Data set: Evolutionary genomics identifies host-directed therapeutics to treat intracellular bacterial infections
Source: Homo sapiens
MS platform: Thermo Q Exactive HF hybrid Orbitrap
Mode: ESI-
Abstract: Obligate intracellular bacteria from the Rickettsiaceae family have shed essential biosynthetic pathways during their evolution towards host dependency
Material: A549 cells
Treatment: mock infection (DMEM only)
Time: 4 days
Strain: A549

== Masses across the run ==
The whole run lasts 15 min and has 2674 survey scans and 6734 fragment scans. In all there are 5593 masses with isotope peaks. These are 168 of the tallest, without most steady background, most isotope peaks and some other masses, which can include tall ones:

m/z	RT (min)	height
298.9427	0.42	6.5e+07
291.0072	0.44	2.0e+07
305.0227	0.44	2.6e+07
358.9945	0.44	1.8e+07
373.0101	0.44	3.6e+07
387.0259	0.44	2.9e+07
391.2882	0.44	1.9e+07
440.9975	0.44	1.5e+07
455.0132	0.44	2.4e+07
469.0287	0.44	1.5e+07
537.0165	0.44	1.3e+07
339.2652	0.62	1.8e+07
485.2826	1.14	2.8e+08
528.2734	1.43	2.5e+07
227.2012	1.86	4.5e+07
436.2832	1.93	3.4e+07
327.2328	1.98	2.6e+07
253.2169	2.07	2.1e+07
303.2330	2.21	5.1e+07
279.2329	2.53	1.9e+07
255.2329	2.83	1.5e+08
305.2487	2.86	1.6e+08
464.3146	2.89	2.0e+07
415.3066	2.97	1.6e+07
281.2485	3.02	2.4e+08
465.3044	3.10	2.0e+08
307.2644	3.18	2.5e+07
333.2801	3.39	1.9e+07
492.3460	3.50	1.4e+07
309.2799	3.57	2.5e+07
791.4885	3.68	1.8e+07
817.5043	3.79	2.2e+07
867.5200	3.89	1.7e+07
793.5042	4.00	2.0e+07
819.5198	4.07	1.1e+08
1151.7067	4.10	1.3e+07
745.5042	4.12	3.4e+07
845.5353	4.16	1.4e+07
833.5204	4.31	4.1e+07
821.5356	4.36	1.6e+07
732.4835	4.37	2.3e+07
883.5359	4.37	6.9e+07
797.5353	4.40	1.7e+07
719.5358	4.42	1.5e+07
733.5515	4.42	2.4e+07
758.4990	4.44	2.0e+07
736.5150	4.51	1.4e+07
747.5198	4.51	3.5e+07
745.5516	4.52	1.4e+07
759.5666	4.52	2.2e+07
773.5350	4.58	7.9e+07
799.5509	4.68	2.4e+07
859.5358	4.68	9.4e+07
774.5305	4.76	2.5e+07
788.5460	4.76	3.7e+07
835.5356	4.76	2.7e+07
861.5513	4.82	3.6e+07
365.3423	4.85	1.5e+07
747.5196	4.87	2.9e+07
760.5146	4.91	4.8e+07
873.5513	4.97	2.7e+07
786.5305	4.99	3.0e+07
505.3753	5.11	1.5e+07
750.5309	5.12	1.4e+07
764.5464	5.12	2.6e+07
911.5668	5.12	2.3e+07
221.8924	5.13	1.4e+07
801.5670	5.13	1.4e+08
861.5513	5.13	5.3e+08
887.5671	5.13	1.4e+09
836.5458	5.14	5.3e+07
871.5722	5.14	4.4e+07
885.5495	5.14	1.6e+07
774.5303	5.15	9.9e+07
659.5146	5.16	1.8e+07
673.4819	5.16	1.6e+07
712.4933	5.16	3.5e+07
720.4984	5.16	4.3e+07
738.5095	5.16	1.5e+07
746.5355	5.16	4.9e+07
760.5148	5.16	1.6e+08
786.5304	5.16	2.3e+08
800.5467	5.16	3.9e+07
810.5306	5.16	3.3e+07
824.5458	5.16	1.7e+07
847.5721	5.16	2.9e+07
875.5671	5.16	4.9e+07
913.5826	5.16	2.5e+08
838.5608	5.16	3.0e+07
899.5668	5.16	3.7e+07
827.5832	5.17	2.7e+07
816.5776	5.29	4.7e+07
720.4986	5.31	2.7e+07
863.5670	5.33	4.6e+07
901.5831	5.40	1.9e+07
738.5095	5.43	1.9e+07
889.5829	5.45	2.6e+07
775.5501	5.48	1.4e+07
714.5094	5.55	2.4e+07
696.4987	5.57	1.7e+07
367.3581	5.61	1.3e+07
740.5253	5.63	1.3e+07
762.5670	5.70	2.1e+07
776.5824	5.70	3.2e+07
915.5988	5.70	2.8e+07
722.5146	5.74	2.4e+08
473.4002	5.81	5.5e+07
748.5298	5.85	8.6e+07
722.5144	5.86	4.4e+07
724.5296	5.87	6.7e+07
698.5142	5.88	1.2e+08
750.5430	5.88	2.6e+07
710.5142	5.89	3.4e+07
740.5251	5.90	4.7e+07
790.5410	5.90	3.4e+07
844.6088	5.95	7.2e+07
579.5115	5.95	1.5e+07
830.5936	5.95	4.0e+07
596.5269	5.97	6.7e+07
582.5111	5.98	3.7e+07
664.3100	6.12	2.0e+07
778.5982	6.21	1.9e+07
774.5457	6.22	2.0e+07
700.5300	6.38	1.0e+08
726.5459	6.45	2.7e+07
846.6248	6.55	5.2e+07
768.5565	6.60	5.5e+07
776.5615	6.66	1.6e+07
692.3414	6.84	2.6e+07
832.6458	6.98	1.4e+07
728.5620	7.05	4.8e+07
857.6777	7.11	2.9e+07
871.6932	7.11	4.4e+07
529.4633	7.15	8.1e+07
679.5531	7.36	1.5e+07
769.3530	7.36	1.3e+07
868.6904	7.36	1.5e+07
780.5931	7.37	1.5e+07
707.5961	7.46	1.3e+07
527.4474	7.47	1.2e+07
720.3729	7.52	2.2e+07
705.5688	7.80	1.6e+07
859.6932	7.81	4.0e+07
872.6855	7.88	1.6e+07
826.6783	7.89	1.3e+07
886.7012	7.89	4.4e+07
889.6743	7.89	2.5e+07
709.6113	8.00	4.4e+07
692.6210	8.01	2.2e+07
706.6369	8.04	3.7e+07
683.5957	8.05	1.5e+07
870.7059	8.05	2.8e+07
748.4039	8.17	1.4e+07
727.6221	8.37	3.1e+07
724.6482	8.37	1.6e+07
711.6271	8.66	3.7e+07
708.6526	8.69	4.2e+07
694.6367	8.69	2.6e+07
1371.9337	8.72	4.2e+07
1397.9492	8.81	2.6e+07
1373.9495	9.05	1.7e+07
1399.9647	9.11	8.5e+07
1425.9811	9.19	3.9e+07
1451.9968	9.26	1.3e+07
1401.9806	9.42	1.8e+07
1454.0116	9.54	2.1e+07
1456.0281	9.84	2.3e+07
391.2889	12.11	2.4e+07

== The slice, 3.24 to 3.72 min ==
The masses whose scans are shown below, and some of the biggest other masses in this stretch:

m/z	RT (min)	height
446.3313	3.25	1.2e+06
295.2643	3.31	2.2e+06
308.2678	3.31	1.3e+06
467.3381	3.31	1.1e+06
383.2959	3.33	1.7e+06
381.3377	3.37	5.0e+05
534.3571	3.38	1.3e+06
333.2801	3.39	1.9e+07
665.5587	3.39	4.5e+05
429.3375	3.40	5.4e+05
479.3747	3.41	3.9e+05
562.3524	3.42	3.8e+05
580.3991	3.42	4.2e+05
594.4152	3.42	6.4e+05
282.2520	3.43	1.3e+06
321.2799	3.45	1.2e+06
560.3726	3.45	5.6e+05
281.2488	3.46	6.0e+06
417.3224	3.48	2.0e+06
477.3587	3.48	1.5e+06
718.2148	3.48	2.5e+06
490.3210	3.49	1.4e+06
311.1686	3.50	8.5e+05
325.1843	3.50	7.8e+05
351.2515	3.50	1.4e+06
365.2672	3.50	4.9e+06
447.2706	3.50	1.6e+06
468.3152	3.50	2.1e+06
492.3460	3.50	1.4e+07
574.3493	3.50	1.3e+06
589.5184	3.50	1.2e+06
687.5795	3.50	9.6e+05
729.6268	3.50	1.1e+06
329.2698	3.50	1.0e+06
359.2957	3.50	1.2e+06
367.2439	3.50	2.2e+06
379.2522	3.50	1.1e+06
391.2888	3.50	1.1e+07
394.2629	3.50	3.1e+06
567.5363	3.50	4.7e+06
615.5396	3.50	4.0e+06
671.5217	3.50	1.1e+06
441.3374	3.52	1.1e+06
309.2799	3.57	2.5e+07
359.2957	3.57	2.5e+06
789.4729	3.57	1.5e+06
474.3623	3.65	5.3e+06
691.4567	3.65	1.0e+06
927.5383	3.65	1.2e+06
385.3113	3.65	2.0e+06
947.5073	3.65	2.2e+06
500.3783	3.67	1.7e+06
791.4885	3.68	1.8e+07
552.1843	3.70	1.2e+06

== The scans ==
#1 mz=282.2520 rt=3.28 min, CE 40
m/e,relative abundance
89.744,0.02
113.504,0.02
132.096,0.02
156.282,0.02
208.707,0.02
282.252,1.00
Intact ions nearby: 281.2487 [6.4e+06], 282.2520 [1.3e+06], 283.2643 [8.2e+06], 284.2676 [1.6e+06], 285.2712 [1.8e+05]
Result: Best ion formula, uncertain: C18H33O2-. The selected precursor is its M+1 isotope peak.

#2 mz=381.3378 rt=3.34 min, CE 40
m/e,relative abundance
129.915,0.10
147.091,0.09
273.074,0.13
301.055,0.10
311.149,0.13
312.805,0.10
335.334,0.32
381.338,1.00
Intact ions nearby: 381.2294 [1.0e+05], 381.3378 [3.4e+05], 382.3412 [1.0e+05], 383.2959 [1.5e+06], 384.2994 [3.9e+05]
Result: Best ion formula, uncertain: C24H45O3-. This scan alone may not settle the call.

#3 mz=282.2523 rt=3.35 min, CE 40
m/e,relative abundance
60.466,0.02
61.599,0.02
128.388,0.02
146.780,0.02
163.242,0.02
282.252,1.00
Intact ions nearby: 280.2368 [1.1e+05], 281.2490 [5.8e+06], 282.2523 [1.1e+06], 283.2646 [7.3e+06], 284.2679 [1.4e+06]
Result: Best ion formula, uncertain: C18H33O2-. The selected precursor is its M+1 isotope peak.

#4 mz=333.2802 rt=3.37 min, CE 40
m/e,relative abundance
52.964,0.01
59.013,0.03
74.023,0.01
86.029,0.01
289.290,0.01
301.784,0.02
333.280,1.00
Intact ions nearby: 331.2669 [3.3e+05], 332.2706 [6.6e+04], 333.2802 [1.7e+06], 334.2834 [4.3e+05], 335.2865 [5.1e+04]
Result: Composition C22H37O2-; not identified further. This scan alone may not settle the call.

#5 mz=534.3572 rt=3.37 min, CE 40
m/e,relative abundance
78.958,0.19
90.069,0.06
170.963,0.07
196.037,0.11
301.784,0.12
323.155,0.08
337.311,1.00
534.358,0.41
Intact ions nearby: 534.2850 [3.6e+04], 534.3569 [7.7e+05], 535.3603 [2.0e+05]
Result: Fragments are those of a lysophosphatidylethanolamine. Mass fits LPE 22:1, C27H54NO7P, as [M-H]-.
Peaks: m/z 534.358 C27H53NO7P- (precursor) | m/z 337.311 C22H41O2- (loss of C5H12NO5P)

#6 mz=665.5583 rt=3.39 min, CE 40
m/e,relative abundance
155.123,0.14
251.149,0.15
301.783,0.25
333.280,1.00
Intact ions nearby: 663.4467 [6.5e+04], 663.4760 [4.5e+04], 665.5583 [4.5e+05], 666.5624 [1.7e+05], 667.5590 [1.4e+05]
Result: Reads as inorganic or metal-containing ion. This scan alone may not settle the call.

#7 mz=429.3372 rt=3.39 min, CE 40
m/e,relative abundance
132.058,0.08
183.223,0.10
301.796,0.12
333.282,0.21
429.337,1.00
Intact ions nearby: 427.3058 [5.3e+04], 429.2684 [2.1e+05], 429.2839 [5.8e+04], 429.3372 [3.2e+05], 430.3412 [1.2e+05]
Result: Best ion formula, uncertain: C28H45O3-. This scan alone may not settle the call.

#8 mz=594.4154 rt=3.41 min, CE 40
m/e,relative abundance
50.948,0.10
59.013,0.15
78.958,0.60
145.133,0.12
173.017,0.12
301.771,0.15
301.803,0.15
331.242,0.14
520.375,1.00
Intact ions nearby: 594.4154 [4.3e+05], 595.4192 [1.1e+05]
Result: Likely the lipid LPC O-20:1 (C28H58NO6P, [M+CH3COO]-).

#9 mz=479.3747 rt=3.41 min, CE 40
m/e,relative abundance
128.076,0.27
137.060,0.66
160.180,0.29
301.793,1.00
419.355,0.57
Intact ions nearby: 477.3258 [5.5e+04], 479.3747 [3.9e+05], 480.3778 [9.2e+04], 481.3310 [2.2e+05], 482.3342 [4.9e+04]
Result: Best ion formula, uncertain: C29H51O5-. Much of the strong signal is not assigned to this ion.

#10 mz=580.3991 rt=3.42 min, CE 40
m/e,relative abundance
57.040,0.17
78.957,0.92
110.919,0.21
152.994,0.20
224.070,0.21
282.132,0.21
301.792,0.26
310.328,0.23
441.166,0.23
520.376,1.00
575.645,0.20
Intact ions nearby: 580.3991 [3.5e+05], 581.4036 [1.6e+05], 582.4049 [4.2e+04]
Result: Elutes with scan 8, and together they fit one molecule, C28H58NO6P, as [M+CH3COO]- there and [M+HCOO]- here. The ion is then C29H59NO8P-.

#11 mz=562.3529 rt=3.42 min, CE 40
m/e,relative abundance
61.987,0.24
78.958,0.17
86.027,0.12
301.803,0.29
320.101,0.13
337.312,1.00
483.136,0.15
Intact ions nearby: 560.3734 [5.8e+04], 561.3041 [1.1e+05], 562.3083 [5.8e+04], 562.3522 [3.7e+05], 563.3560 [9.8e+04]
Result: Best ion formula, uncertain: C28H53NO8P-. This ion alone may not settle the call.

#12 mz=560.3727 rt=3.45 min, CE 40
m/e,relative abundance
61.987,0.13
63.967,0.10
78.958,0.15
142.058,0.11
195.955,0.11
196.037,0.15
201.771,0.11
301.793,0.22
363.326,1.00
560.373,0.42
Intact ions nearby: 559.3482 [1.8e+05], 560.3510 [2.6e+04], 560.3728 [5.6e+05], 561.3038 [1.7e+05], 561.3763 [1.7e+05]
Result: Fragments are those of a lysophosphatidylethanolamine. Mass fits LPE 24:2, C29H56NO7P, as [M-H]-.
Peaks: m/z 560.373 C29H55NO7P- (precursor) | m/z 363.326 C24H43O2- (loss of C5H12NO5P) | m/z 196.037 C5H11NO5P-

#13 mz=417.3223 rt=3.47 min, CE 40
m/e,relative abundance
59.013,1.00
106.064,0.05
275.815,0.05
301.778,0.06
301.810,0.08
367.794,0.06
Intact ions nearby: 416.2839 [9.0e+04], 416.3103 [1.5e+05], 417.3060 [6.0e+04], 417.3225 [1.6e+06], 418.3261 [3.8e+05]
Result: Best ion formula, uncertain: C23H45O6-. This scan alone may not settle the call.

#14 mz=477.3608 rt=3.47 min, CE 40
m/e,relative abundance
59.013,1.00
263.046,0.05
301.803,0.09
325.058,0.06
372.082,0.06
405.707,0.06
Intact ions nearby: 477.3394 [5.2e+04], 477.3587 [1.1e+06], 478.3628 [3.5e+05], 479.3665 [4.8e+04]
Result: Best ion formula, uncertain: C29H49O5-. This scan alone may not settle the call.

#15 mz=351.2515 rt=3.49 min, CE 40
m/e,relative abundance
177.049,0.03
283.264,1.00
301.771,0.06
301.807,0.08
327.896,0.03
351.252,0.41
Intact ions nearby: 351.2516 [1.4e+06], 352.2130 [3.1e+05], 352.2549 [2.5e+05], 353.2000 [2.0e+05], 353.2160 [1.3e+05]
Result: Best ion formula, uncertain: C19H36NaO4-. This ion alone may not settle the call.
Peaks: m/z 351.252 C19H36NaO4- (precursor) | m/z 283.264 C18H35O2- (loss of CHNaO2)

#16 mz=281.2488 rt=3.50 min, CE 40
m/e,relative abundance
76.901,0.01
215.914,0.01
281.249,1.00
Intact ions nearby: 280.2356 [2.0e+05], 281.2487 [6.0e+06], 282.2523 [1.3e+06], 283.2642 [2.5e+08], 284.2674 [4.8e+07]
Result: Best ion formula, uncertain: C18H33O2-. This scan alone may not settle the call.

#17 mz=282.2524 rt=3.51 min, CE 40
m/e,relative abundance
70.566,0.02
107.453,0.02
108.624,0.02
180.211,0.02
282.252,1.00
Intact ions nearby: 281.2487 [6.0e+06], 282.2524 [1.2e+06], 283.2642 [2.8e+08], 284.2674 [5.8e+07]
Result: Best ion formula, uncertain: C18H33O2-. The selected precursor is its M+1 isotope peak.

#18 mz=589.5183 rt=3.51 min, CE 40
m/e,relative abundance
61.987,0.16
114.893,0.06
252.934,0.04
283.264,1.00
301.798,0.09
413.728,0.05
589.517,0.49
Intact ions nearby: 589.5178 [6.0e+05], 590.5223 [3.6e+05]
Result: Best ion formula, uncertain: C36H70NaO4-. This ion alone may not settle the call.
Peaks: m/z 589.517 C36H70NaO4- (precursor) | m/z 283.264 C18H35O2-

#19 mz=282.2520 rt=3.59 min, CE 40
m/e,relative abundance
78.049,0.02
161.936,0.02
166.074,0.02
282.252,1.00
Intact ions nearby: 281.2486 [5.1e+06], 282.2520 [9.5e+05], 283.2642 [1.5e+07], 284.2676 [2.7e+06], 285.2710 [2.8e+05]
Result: Best ion formula, uncertain: C18H33O2-. The selected precursor is its M+1 isotope peak.

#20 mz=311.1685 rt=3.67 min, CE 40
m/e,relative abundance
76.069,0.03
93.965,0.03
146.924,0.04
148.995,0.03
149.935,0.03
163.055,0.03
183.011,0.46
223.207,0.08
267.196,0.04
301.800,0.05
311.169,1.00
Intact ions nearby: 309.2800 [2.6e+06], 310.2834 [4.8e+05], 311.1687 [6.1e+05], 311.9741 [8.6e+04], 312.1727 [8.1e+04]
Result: Best ion formula, uncertain: C17H27O3S-.
Candidates for C17H28O3S [M-H]-, with the chance of each: 4-undecan-3-ylbenzenesulfonic acid, CCCCCCCCC(CC)c1ccc(S(=O)(=O)O)cc1, p=0.06 | C11-LAS, CCCCCCC(CCCC)c1ccc(S(=O)(=O)O)cc1, p=0.06 | 4-undecan-2-ylbenzenesulfonic acid, CCCCCCCCCC(C)c1ccc(S(=O)(=O)O)cc1, p=0.06 | 4-undecan-4-ylbenzenesulfonic acid, CCCCCCCC(CCC)c1ccc(S(=O)(=O)O)cc1 (in silico), p=0.03 | 4-undecan-6-ylbenzenesulfonic acid, CCCCCC(CCCCC)c1ccc(S(=O)(=O)O)cc1, p=0.03 | not listed, p=0.76
Peaks: m/z 311.169 C17H27O3S- (precursor) | m/z 267.196 C16H27O3- (loss of CS) | m/z 223.207 C15H27O- (loss of C2O2S) | m/z 183.011 C8H7O3S- (loss of C9H20)

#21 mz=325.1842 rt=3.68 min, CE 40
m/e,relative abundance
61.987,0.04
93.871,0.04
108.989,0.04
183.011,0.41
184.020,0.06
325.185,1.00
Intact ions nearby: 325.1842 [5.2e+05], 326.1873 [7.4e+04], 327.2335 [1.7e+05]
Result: Tentatively Dodecylbenzenesulfonic acid, CCCCCCCCCCCCc1ccc(S(=O)(=O)O)cc1 or a related isomer (C18H30O3S, [M-H]-).
Candidates for C18H30O3S [M-H]-, with the chance of each: Dodecylbenzenesulfonic acid, CCCCCCCCCCCCc1ccc(S(=O)(=O)O)cc1, p=0.34 | not listed, p=0.66
Peaks: m/z 325.185 C18H29O3S- (precursor) | m/z 184.020 C8H8O3S-• | m/z 183.011 C8H7O3S- (loss of C10H22)

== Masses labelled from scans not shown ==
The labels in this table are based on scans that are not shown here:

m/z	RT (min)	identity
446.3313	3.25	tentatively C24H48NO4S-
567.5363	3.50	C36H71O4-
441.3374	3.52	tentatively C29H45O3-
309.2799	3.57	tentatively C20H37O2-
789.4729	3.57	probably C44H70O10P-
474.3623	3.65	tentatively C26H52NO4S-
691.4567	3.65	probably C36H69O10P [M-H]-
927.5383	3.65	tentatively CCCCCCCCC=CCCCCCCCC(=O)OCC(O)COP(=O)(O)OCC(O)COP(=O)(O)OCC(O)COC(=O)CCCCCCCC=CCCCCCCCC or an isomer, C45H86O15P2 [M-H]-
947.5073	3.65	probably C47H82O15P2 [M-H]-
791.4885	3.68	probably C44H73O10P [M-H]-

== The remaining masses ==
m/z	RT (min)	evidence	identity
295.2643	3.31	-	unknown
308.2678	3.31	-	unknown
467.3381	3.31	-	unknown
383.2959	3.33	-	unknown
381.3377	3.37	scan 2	tentatively C24H45O3-
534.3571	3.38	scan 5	LPE 22:1, C27H54NO7P [M-H]-
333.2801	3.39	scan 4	probably C22H37O2-
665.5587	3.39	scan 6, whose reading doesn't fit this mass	unknown
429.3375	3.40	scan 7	tentatively C28H45O3-
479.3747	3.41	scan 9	tentatively C29H51O5- (the spectrum may be mixed)
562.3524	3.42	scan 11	tentatively C28H53NO8P-
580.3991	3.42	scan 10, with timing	probably [M+HCOO]- of the molecule that gives 594.4152 (likely LPC O-20:1)
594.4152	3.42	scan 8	likely LPC O-20:1, C28H58NO6P [M+CH3COO]-
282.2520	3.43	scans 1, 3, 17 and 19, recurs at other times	perhaps an isotope peak of C18H33O2- (perhaps background, or a peak's tail)
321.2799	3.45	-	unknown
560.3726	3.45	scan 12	LPE 24:2, C29H56NO7P [M-H]-
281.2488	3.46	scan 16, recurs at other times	tentatively C18H33O2- (perhaps background, or a peak's tail)
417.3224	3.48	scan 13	tentatively C23H45O6-
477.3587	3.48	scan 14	tentatively C29H49O5-
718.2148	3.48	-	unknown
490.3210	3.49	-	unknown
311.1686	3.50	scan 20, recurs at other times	tentatively C17H27O3S- (perhaps background, or a peak's tail)
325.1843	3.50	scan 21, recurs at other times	tentatively Dodecylbenzenesulfonic acid or an isomer, C18H30O3S [M-H]-, usually a lab contaminant (perhaps background, or a peak's tail)
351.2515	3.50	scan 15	tentatively C19H36NaO4-
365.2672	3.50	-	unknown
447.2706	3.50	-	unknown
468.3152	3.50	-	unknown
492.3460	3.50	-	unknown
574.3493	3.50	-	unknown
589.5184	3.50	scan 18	tentatively C36H70NaO4-
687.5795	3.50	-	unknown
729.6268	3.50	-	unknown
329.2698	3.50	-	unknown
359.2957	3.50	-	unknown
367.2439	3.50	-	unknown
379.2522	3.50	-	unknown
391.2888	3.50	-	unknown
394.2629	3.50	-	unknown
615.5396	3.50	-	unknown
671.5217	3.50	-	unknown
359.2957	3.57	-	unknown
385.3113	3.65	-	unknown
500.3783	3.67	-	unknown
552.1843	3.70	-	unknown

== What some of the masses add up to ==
- At 3.42 min, 2 masses probably come from one molecule, likely LPC O-20:1 (C28H58NO6P): 594.4152 [M+CH3COO]- and 580.3991 [M+HCOO]-.